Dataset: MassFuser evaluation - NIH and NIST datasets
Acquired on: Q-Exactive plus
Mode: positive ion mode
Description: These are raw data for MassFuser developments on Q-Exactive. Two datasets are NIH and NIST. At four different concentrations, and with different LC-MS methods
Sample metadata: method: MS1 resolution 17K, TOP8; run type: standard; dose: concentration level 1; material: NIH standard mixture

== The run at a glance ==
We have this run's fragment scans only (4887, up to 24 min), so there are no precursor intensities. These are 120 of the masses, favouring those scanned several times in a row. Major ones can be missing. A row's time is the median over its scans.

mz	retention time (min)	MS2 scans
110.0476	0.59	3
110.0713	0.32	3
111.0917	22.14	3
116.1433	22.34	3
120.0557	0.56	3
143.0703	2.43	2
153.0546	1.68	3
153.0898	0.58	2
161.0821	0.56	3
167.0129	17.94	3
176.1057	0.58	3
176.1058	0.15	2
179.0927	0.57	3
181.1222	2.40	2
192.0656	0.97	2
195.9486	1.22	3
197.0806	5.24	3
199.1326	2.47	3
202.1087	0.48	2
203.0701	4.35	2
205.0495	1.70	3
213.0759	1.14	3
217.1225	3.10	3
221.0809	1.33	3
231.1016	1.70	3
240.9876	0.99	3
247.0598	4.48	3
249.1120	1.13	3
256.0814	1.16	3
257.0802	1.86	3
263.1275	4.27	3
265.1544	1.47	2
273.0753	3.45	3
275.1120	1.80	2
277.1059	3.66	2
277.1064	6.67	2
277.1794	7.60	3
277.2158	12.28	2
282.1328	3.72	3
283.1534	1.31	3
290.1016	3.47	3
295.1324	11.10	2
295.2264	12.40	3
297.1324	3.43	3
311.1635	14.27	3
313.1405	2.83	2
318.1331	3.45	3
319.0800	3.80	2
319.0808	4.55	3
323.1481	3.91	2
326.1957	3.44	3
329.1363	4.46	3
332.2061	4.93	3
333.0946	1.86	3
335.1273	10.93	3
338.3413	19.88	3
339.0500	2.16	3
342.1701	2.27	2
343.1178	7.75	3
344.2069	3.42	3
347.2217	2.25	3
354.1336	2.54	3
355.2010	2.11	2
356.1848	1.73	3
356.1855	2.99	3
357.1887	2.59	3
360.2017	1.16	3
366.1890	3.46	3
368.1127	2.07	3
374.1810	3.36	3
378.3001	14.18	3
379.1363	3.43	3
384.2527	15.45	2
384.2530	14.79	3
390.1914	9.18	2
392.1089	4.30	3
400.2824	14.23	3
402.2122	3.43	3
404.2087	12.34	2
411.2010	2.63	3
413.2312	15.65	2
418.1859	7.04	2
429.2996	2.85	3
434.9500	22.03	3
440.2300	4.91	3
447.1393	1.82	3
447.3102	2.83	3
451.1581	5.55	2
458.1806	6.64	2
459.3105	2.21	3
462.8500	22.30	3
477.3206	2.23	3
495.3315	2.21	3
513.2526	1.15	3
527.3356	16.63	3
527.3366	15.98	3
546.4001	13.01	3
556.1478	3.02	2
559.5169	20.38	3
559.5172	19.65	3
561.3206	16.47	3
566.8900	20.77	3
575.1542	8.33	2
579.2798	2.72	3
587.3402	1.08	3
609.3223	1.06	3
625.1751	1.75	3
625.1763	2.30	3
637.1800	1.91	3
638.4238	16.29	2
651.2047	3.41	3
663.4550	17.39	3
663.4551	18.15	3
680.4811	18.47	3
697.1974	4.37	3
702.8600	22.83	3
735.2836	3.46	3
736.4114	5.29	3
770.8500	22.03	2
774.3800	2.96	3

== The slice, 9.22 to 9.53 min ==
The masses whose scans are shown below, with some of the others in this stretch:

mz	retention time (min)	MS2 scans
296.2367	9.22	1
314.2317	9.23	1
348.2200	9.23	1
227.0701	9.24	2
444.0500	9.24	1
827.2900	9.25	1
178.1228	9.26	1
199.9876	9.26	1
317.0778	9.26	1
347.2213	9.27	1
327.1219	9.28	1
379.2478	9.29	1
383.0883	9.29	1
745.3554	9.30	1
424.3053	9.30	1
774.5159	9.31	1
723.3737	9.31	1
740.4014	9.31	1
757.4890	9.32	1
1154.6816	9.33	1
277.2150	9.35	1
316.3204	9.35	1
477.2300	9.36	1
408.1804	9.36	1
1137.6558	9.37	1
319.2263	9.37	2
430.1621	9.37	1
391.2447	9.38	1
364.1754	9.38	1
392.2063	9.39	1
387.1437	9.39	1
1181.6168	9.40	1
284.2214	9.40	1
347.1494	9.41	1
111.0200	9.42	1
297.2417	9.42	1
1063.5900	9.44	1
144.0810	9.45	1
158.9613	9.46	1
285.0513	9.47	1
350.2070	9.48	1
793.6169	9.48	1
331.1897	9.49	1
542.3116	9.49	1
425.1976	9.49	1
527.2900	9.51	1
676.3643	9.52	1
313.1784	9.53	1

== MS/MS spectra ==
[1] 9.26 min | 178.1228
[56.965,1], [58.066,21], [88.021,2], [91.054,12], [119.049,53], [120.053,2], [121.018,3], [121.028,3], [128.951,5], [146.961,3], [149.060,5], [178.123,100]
[M]+ of C11H16NO, probably trimethyl(phenacyl)azanium, C[N+](C)(C)CC(=O)c1ccccc1. A better scan would help confirm this. (p = 0.72).
Fragment ions: 58.066: C3H8N+ dimethyliminium; 91.054: C7H7+; 119.049: C8H7O+; 178.123: C11H16NO+ (precursor)
Structure candidates for C11H16NO [M]+, most likely first: trimethyl(phenacyl)azanium, C[N+](C)(C)CC(=O)c1ccccc1: 0.72; not listed: 0.28

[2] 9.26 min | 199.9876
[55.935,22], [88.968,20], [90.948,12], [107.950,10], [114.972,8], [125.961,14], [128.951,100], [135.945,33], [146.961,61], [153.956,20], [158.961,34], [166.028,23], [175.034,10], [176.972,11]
Reads as inorganic or metal-containing ion. (p = 0.80)

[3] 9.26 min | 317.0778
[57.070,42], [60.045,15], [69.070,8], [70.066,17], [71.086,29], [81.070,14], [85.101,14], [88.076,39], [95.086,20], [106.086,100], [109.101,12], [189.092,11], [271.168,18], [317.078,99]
Small ions: 109.101 C8H13+, 106.086 C4H12NO2+, 95.086 C7H11+, 88.076 C4H10NO+, 85.101 C6H13+, 81.070 C6H9+, 71.086 C5H11+, 70.066 C4H8N+, 69.070 C5H9+, 60.045 C2H6NO+, 57.070 C4H9+. Often a marker: 70.066 (proline immonium); isomers are possible. No confident formula. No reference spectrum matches.

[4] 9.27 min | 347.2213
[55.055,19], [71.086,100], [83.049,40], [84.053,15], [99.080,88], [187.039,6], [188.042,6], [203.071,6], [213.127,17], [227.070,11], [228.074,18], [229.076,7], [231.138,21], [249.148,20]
Composition C21H31O4+; not identified further. (p = 1.00).
Fragment ions: 55.055: C4H7+; 71.086: C5H11+; 83.049: C5H7O+; 99.080: C6H11O+; 187.039: C11H7O3+; 203.071: C12H11O3+; 213.127: C15H17O+; 231.138: C15H19O2+; 249.148: C15H21O3+

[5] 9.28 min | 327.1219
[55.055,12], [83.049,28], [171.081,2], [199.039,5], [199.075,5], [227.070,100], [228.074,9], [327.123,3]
Composition C19H19O5+; not identified further. (p = 1.00).
Fragment ions: 55.055: C4H7+; 83.049: C5H7O+; 199.039: C12H7O3+; 199.075: C13H11O2+; 227.070: C14H11O3+; 327.123: C19H19O5+ (precursor)

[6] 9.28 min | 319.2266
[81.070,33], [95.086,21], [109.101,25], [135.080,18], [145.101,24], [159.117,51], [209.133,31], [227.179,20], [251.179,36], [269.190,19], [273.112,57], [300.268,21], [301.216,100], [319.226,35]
Composition C20H31O3+; not identified further. (p = 0.99).
Fragment ions: 81.070: C6H9+; 95.086: C7H11+; 109.101: C8H13+; 135.080: C9H11O+; 145.101: C11H13+; 159.117: C12H15+; 227.179: C17H23+; 251.179: C19H23+; 269.190: C19H25O+; 301.216: C20H29O2+; 319.226: C20H31O3+ (precursor)
Structure candidates for C20H30O3 [M+H]+, most likely first: C=C1C2CCC3C4(C)CCCC(C(=O)OC)C4CCC3(C2)C1O: 0.06; COC1CC(=O)C2C3CC4CCC5(CCCC5)C3(C)C4(C)C12O: 0.05; COC1C=C2CC(O)CCC2(C)C2CCC3(C)C(O)=CCC3C12: 0.03; not listed: 0.86

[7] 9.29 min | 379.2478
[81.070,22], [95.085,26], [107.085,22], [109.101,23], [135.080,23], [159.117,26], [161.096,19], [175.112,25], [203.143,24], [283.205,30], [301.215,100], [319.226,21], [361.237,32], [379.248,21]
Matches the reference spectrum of 5-[5-(acetyloxymethyl)-1,2,4a-trimethyl-7-oxo-3,4,8,8a-tetrahydro-2H-naphthalen-1-yl]-3-methylpentanoic acid. Formula C22H34O5, ion [M+H]+, structure C12CC(=O)C=C(COC(C)=O)C1(C)CCC(C)C2(C)CCC(C)CC(=O)O.
Fragment ions: 81.070: C6H9+; 95.085: C7H11+; 107.085: C8H11+; 109.101: C8H13+; 135.080: C9H11O+; 159.117: C12H15+; 161.096: C11H13O+; 175.112: C12H15O+; 203.143: C14H19O+; 283.205: C20H27O+; 301.215: C20H29O2+; 319.226: C20H31O3+; 361.237: C22H33O4+; 379.248: C22H35O5+ (precursor)

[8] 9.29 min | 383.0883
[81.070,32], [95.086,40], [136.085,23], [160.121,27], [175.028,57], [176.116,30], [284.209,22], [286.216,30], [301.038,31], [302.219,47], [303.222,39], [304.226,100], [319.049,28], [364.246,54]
Best ion formula, uncertain: C19H20KO6+. Another ion of the same compound would help confirm this. Some main peaks are unassigned, so the spectrum may be mixed.

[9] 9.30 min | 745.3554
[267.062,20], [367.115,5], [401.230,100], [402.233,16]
Ranked ion formulas (unconfirmed): C36H58O14P+ 0.19. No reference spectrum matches.

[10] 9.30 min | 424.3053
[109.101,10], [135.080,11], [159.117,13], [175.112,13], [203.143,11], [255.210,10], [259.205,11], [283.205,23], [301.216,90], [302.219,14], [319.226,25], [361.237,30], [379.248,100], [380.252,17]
Ion C24H42NO5+, likely [M+NH4]+ of C24H38O5; structure open. (p = 0.92).
Fragment ions: 109.101: C8H13+; 135.080: C9H11O+; 159.117: C12H15+; 175.112: C12H15O+; 203.143: C14H19O+; 259.205: C18H27O+; 319.226: C20H31O3+; 361.237: C22H33O4+; 379.248: C22H35O5+

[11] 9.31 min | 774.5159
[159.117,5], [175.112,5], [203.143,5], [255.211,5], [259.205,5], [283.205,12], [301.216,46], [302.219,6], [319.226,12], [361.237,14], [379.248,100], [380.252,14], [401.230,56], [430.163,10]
Elutes with scan 7, and the two masses fit one molecule, C22H34O5, as [M+H]+ there and [2M+NH4]+ here. The ion is then C44H72NO10+.
Fragment ions: 159.117: C12H15+; 175.112: C12H15O+; 203.143: C14H19O+; 255.211: C19H27+; 259.205: C18H27O+; 283.205: C20H27O+; 301.216: C20H29O2+; 319.226: C20H31O3+; 361.237: C22H33O4+; 379.248: C22H35O5+; 430.163: C23H26O8+•

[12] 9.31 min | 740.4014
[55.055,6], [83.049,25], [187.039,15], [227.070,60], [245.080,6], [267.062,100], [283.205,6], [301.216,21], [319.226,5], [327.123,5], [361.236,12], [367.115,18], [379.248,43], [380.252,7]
Small ions: 83.049 C5H7O+, 55.055 C4H7+. No confident formula. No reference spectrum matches.

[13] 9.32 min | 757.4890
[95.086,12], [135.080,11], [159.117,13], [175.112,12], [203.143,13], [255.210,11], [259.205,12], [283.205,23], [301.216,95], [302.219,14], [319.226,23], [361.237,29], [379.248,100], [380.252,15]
Comes out with scan 7, and together they fit one molecule, C22H34O5, as [M+H]+ there and [2M+H]+ here. So this ion is probably C44H69O10+.
Fragment ions: 95.086: C7H11+; 135.080: C9H11O+; 159.117: C12H15+; 175.112: C12H15O+; 203.143: C14H19O+; 255.210: C19H27+; 259.205: C18H27O+; 283.205: C20H27O+; 301.216: C20H29O2+; 319.226: C20H31O3+; 361.237: C22H33O4+; 379.248: C22H35O5+

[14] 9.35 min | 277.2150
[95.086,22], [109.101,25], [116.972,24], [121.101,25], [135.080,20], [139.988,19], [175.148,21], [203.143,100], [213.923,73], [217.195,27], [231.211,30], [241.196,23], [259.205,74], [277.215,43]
Composition C18H29O2+; not identified further. (p = 1.00).
Fragment ions: 95.086: C7H11+; 109.101: C8H13+; 121.101: C9H13+; 135.080: C9H11O+; 175.148: C13H19+; 203.143: C14H19O+; 217.195: C16H25+; 231.211: C17H27+; 241.196: C18H25+; 259.205: C18H27O+; 277.215: C18H29O2+ (precursor)

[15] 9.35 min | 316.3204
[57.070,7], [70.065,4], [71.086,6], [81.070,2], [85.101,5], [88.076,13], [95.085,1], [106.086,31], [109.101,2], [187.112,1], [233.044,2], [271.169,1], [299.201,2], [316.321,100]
Composition C19H42NO2+; not identified further. (p = 1.00).
Fragment ions: 57.070: C4H9+; 71.086: C5H11+; 81.070: C6H9+; 85.101: C6H13+; 95.085: C7H11+; 109.101: C8H13+; 316.321: C19H42NO2+ (precursor)

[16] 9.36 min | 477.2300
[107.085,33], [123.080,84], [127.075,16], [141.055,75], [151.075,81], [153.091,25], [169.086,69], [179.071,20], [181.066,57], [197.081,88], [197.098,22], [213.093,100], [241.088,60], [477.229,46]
Small ions: 107.085 C8H11+. No confident formula. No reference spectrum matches.

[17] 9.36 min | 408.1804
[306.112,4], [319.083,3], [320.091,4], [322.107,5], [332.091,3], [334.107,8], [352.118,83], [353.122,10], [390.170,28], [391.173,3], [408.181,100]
Ion C24H26NO5+, likely [M+H]+ of C24H25NO5; structure open. (p = 0.92).
Fragment ions: 306.112: C19H16NO3+; 320.091: C19H14NO4+; 322.107: C19H16NO4+; 334.107: C20H16NO4+; 352.118: C20H18NO5+; 390.170: C24H24NO4+; 408.181: C24H26NO5+ (precursor)

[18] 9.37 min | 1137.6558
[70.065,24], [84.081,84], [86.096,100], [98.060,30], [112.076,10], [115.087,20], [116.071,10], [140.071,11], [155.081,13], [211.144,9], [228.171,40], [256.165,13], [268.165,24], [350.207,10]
Tentatively CCC(C)C1NC(=O)C(CCC(N)=O)N(C)C(=O)C(C(C)C)N(C)C(=O)CNC(=O)C2CCCN2C(=O)C(Cc2ccccc2)NC(=O)C(C(C)CC)OC(=O)C(CCC(=O)O)N(C)C(=O)C(C(C)C)NC(=O)C2CCCCN2C1=O or a related isomer (C57H88N10O14, [M+H]+). (p = 0.63).
Fragment ions: 70.065: C4H8N+; 84.081: C5H10N+; 86.096: C5H12N+; 98.060: C5H8NO+; 112.076: C6H10NO+; 115.087: C5H11N2O+; 116.071: C5H10NO2+; 140.071: C7H10NO2+; 155.081: C7H11N2O2+; 211.144: C11H19N2O2+; 228.171: C11H22N3O2+; 256.165: C12H22N3O3+; 268.165: C13H22N3O3+

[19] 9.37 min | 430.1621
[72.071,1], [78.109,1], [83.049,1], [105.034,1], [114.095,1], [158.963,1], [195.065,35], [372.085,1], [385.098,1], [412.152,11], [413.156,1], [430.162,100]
Comes out with scan 17, and together they fit one molecule, C24H25NO5, as [M+H]+ there and [M+Na]+ here. That would make the ion C24H25NNaO5+.
Fragment ions: 195.065: C10H11O4+; 412.152: C24H23NNaO4+; 430.162: C24H25NNaO5+ (precursor)

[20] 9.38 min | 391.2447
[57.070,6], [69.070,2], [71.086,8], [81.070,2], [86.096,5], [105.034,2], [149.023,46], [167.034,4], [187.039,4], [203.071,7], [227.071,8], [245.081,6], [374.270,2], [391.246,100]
Small ions: 86.096 C5H12N+, 71.086 C5H11+, 57.070 C4H9+. No confident formula. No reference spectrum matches.

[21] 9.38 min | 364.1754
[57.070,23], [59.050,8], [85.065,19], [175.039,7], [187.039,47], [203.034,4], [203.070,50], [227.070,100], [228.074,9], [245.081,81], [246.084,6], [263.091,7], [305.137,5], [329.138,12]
Ion C19H26NO6+, likely [M+NH4]+ of C19H22O6; structure open. (p = 0.99). Likely class: Coumarins and derivatives.
Fragment ions: 57.070: C4H9+; 59.050: C3H7O+; 85.065: C5H9O+; 175.039: C10H7O3+; 187.039: C11H7O3+; 203.070: C12H11O3+; 245.081: C14H13O4+; 263.091: C14H15O5+; 305.137: C17H21O5+; 329.138: C19H21O5+
Structure candidates for C19H22O6 [M+NH4]+, most likely first: CC(C)CC(=O)OC1C(O)c2c(ccc3ccc(=O)oc23)OC1(C)C: 0.48; CC(C)CC(=O)OC1c2c(ccc3ccc(=O)oc23)OC(C)(C)C1O: 0.09; not listed: 0.43

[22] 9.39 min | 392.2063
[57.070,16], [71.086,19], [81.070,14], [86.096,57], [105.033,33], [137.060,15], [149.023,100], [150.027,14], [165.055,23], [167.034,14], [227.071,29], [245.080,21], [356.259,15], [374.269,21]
Composition C21H30NO6+; not identified further. (p = 0.96).
Fragment ions: 57.070: C4H9+; 71.086: C5H11+; 81.070: C6H9+; 105.033: C7H5O+; 137.060: C8H9O2+; 149.023: C8H5O3+; 165.055: C9H9O3+; 167.034: C8H7O4+; 245.080: C14H13O4+

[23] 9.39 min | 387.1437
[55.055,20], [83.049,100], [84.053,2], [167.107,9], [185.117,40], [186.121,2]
Ion C21H23O7+, likely [M+H]+ of C21H22O7; structure open. (p = 1.00). Likely class: Coumarins and derivatives.
Fragment ions: 55.055: C4H7+; 83.049: C5H7O+; 167.107: C10H15O2+; 185.117: C10H17O3+
Structure candidates for C21H22O7 [M+H]+, most likely first: CC=C(C)C(=O)OC(COc1c2ccoc2cc2oc(=O)ccc12)C(C)(C)O: 0.29; CC=C(C)C(=O)OC(C)(C)C(O)COc1c2ccoc2cc2oc(=O)ccc12 (in silico): 0.03; not listed: 0.68

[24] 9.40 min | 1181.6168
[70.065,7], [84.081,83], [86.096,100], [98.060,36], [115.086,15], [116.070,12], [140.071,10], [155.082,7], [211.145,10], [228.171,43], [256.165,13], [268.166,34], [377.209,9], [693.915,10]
Comes out with scan 18, and together they fit one molecule, C57H88N10O14, as [M+H]+ there and [M+2Na-H]+ here. Without that clue: Small ions: 155.082 C7H11N2O2+, 116.070 C5H10NO2+, 115.086 C5H11N2O+, 86.096 C5H12N+, 84.081 C5H10N+, 70.065 C4H8N+. Often a marker: 86.096 (leucine or isoleucine immonium), 84.081 (lysine or pipecolate immonium); isomers are possible. No confident formula. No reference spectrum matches.

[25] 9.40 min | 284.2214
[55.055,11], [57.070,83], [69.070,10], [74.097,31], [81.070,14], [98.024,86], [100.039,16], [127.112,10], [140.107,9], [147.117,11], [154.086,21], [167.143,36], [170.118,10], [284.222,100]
Composition C16H30NO3+; not identified further. (p = 0.94).
Fragment ions: 55.055: C4H7+; 57.070: C4H9+; 69.070: C5H9+; 74.097: C4H12N+; 81.070: C6H9+; 98.024: C4H4NO2+; 100.039: C4H6NO2+; 127.112: C8H15O+; 140.107: C8H14NO+; 147.117: C11H15+; 154.086: C8H12NO2+; 167.143: C11H19O+; 170.118: C9H16NO2+; 284.222: C16H30NO3+ (precursor)

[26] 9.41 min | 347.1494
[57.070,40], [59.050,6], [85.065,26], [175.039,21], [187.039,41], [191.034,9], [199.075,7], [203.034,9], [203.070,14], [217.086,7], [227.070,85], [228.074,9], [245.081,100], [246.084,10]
Comes out with scan 21, and the two masses fit one molecule, C19H22O6, as [M+NH4]+ there and [M+H]+ here. That would make the ion C19H23O6+.
Fragment ions: 57.070: C4H9+; 59.050: C3H7O+; 85.065: C5H9O+; 175.039: C10H7O3+; 187.039: C11H7O3+; 191.034: C10H7O4+; 199.075: C13H11O2+; 203.034: C11H7O4+; 203.070: C12H11O3+; 217.086: C13H13O3+; 227.070: C14H11O3+; 245.081: C14H13O4+

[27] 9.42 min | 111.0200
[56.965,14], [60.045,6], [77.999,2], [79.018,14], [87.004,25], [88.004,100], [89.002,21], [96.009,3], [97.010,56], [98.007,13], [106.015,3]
No confident formula. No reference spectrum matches.

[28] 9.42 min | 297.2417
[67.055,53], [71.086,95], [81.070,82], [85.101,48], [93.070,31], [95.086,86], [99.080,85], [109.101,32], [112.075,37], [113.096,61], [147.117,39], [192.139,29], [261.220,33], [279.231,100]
Composition C18H33O3+; not identified further. (p = 1.00).
Fragment ions: 67.055: C5H7+; 71.086: C5H11+; 81.070: C6H9+; 85.101: C6H13+; 93.070: C7H9+; 95.086: C7H11+; 99.080: C6H11O+; 109.101: C8H13+; 113.096: C7H13O+; 147.117: C11H15+; 261.220: C18H29O+; 279.231: C18H31O2+

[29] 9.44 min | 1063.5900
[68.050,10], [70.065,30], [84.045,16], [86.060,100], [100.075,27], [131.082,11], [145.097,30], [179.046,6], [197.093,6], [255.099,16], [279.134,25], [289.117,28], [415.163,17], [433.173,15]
Ion C51H83N8O16+, likely [M+H]+ of C51H82N8O16; structure open. (p = 0.77). Likely class: Carboxylic acids and derivatives.
Fragment ions: 68.050: C4H6N+; 70.065: C4H8N+; 84.045: C4H6NO+; 86.060: C4H8NO+; 100.075: C5H10NO+; 131.082: C5H11N2O2+; 145.097: C6H13N2O2+; 179.046: C8H7N2O3+; 197.093: C9H13N2O3+
Structure candidates for C51H82N8O16 [M+H]+, most likely first: Pneumocandin A1, CCC(C)CC(C)CCCCCCCCC(=O)NC1CC(O)C(O)NC(=O)C2C(O)C(C)CN2C(=O)C(C(O)CC(N)=O)NC(=O)C(CC(O)c2ccc(O)cc2)NC(=O)C2CC(O)CN2C(=O)C(C(C)O)NC1=O: 0.21; CCC(C)CC(C)CCCCCCCCC(=O)NC1CC(O)C(O)N=C(O)C2C(O)C(C)CN2C(=O)C(C(O)CC(N)=O)N=C(O)C(C(O)Cc2ccc(O)cc2)N=C(O)C2CC(O)CN2C(=O)C(C(C)O)N=C1O (in silico): 0.04; not listed: 0.75

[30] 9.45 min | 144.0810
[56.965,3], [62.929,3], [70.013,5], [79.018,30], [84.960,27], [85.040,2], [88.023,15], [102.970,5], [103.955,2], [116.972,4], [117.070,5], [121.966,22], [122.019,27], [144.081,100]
Precursor loses HCN to 117.070. Small ions: 117.070 C9H9+. No confident formula. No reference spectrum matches.

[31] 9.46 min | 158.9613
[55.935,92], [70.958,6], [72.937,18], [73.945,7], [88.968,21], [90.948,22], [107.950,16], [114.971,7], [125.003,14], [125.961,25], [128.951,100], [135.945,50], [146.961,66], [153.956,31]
Reads as salt cluster ion. (p = 0.80)

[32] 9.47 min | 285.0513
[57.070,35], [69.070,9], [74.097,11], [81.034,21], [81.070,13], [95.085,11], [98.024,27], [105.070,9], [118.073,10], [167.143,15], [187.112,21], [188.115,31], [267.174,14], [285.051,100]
Small ions: 105.070 C8H9+, 98.024 C4H4NO2+, 95.085 C7H11+, 81.070 C6H9+, 81.034 C5H5O+, 74.097 C4H12N+, 69.070 C5H9+, 57.070 C4H9+. No confident formula. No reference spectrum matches.

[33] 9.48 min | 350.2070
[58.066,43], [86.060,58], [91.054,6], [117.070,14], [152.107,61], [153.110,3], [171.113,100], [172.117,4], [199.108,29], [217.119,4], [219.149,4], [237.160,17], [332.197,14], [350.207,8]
Composition C18H28N3O4+; not identified further. (p = 1.00).
Fragment ions: 58.066: C3H8N+; 86.060: C4H8NO+; 91.054: C7H7+; 117.070: C9H9+; 152.107: C9H14NO+; 171.113: C8H15N2O2+; 199.108: C9H15N2O3+; 217.119: C9H17N2O4+; 237.160: C13H21N2O2+; 332.197: C18H26N3O3+; 350.207: C18H28N3O4+ (precursor)

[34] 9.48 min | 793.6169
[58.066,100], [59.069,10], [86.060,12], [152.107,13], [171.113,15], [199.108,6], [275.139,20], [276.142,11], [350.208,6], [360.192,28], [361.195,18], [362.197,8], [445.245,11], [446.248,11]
Small ions: 86.060 C4H8NO+, 58.066 C3H8N+. No confident formula. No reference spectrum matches.

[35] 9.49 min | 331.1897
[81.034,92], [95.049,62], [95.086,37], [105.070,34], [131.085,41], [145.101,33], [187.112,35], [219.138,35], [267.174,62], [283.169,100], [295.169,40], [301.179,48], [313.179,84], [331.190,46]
Composition C20H27O4+; not identified further. (p = 0.99).
Fragment ions: 81.034: C5H5O+; 95.049: C6H7O+; 95.086: C7H11+; 105.070: C8H9+; 131.085: C10H11+; 145.101: C11H13+; 187.112: C13H15O+; 219.138: C14H19O2+; 267.174: C19H23O+; 283.169: C19H23O2+; 295.169: C20H23O2+; 301.179: C19H25O3+; 313.179: C20H25O3+; 331.190: C20H27O4+ (precursor)
Structure candidates for C20H26O4 [M+H]+, most likely first: Dehydrohautriwaic acid, CC1CCC2(CO)C(C(=O)O)=CC=CC2C1(C)CCc1ccoc1: 0.11; not listed: 0.89

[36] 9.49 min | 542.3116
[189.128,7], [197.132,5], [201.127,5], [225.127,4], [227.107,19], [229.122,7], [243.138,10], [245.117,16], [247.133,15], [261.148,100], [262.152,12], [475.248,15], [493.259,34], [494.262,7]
Ion C31H44NO7+, likely [M+NH4]+ of C31H40O7; structure open. (p = 0.98).
Fragment ions: 189.128: C13H17O+; 197.132: C15H17+; 201.127: C14H17O+; 225.127: C16H17O+; 227.107: C15H15O2+; 229.122: C15H17O2+; 243.138: C16H19O2+; 245.117: C15H17O3+; 247.133: C15H19O3+; 261.148: C16H21O3+; 475.248: C30H35O5+; 493.259: C30H37O6+

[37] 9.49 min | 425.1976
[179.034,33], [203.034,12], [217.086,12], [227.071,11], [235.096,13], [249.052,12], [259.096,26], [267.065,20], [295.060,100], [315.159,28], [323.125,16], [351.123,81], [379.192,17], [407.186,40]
Precursor loses CH2O2 to 379.192. Ranked ion formulas (unconfirmed): C25H29O6+ 0.79. Under C25H29O6+: peaks explained: 407.186 C25H27O5+, 379.192 C24H27O4+, 351.123 C21H19O5+, 315.159 C19H23O4+, 295.060 C17H11O5+, 267.065 C16H11O4+, 259.096 C15H15O4+, 235.096 C13H15O4+, 227.071 C14H11O3+, 217.086 C13H13O3+, 203.034 C11H7O4+, 179.034 C9H7O4+. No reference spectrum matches.

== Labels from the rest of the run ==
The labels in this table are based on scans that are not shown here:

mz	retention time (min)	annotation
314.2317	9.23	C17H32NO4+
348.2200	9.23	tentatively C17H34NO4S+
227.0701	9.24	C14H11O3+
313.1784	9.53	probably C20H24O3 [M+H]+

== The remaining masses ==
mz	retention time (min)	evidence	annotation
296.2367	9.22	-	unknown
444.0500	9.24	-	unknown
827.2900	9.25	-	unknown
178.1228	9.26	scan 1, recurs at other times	likely trimethyl(phenacyl)azanium, C11H16NO [M]+ (perhaps background, or a peak's tail)
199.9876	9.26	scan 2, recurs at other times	probably an inorganic or metal-containing ion (perhaps background, or a peak's tail)
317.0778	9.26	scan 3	unknown
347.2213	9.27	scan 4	C21H31O4+
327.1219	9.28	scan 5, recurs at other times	C19H19O5+ (perhaps background, or a peak's tail)
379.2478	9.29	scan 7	putatively 5-[5-(acetyloxymethyl)-1,2,4a-trimethyl-7-oxo-3,4,8,8a-tetrahydro-2H-naphthalen-1-yl]-3-methylpentanoic acid, C22H34O5 [M+H]+
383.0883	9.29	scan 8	tentatively C19H20KO6+ (the spectrum may be mixed)
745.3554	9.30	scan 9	unknown
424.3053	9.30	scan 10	probably C24H38O5 [M+NH4]+
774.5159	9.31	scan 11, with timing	probably [2M+NH4]+ of the molecule that gives 379.2478 (C22H34O5)
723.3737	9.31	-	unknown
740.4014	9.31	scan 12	unknown
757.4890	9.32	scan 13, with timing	probably [2M+H]+ of the molecule that gives 379.2478 (C22H34O5)
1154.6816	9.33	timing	probably [M+NH4]+ of the molecule that gives 1137.6558 (C57H88N10O14)
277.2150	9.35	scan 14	C18H29O2+
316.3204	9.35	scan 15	C19H42NO2+
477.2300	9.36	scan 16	unknown
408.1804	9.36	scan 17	probably C24H25NO5 [M+H]+
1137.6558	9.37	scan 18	tentatively CCC(C)C1NC(=O)C(CCC(N)=O)N(C)C(=O)C(C(C)C)N(C)C(=O)CNC(=O)C2CCCN2C(=O)C(Cc2ccccc2)NC(=O)C(C(C)CC)OC(=O)C(CCC(=O)O)N(C)C(=O)C(C(C)C)NC(=O)C2CCCCN2C1=O or an isomer, C57H88N10O14 [M+H]+
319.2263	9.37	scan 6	C20H31O3+
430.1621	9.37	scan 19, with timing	probably [M+Na]+ of the molecule that gives 408.1804 (C24H25NO5)
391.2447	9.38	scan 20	unknown
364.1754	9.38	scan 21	probably C19H22O6 [M+NH4]+
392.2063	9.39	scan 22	C21H30NO6+
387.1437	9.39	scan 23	probably C21H22O7 [M+H]+
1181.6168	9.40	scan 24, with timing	probably [M+2Na-H]+ of the molecule that gives 1137.6558 (C57H88N10O14)
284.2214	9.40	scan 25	C16H30NO3+
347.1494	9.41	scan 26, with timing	probably [M+H]+ of the molecule that gives 364.1754 (C19H22O6)
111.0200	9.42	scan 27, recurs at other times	unknown (perhaps background, or a peak's tail)
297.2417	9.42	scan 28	C18H33O3+
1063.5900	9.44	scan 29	probably C51H82N8O16 [M+H]+
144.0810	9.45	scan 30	unknown
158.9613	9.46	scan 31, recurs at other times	probably a salt cluster ion (perhaps background, or a peak's tail)
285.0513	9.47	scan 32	unknown
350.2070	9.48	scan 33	C18H28N3O4+
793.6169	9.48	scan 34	unknown
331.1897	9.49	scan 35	C20H27O4+
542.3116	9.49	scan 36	probably C31H40O7 [M+NH4]+
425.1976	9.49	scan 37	unknown
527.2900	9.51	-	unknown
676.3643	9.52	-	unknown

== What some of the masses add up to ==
- At 9.29 min, 3 masses probably come from one molecule, putatively 5-[5-(acetyloxymethyl)-1,2,4a-trimethyl-7-oxo-3,4,8,8a-tetrahydro-2H-naphthalen-1-yl]-3-methylpentanoic acid (C22H34O5): 379.2478 [M+H]+, 757.4890 [2M+H]+ and 774.5159 [2M+NH4]+.
- At 9.36 min, 2 masses probably come from one molecule, C24H25NO5: 408.1804 [M+H]+ and 430.1621 [M+Na]+.
- At 9.37 min, 3 masses probably come from one molecule, tentatively CCC(C)C1NC(=O)C(CCC(N)=O)N(C)C(=O)C(C(C)C)N(C)C(=O)CNC(=O)C2CCCN2C(=O)C(Cc2ccccc2)NC(=O)C(C(C)CC)OC(=O)C(CCC(=O)O)N(C)C(=O)C(C(C)C)NC(=O)C2CCCCN2C1=O or an isomer (C57H88N10O14): 1137.6558 [M+H]+, 1154.6816 [M+NH4]+ and 1181.6168 [M+2Na-H]+.
- At 9.38 min, 2 masses probably come from one molecule, C19H22O6: 364.1754 [M+NH4]+ and 347.1494 [M+H]+.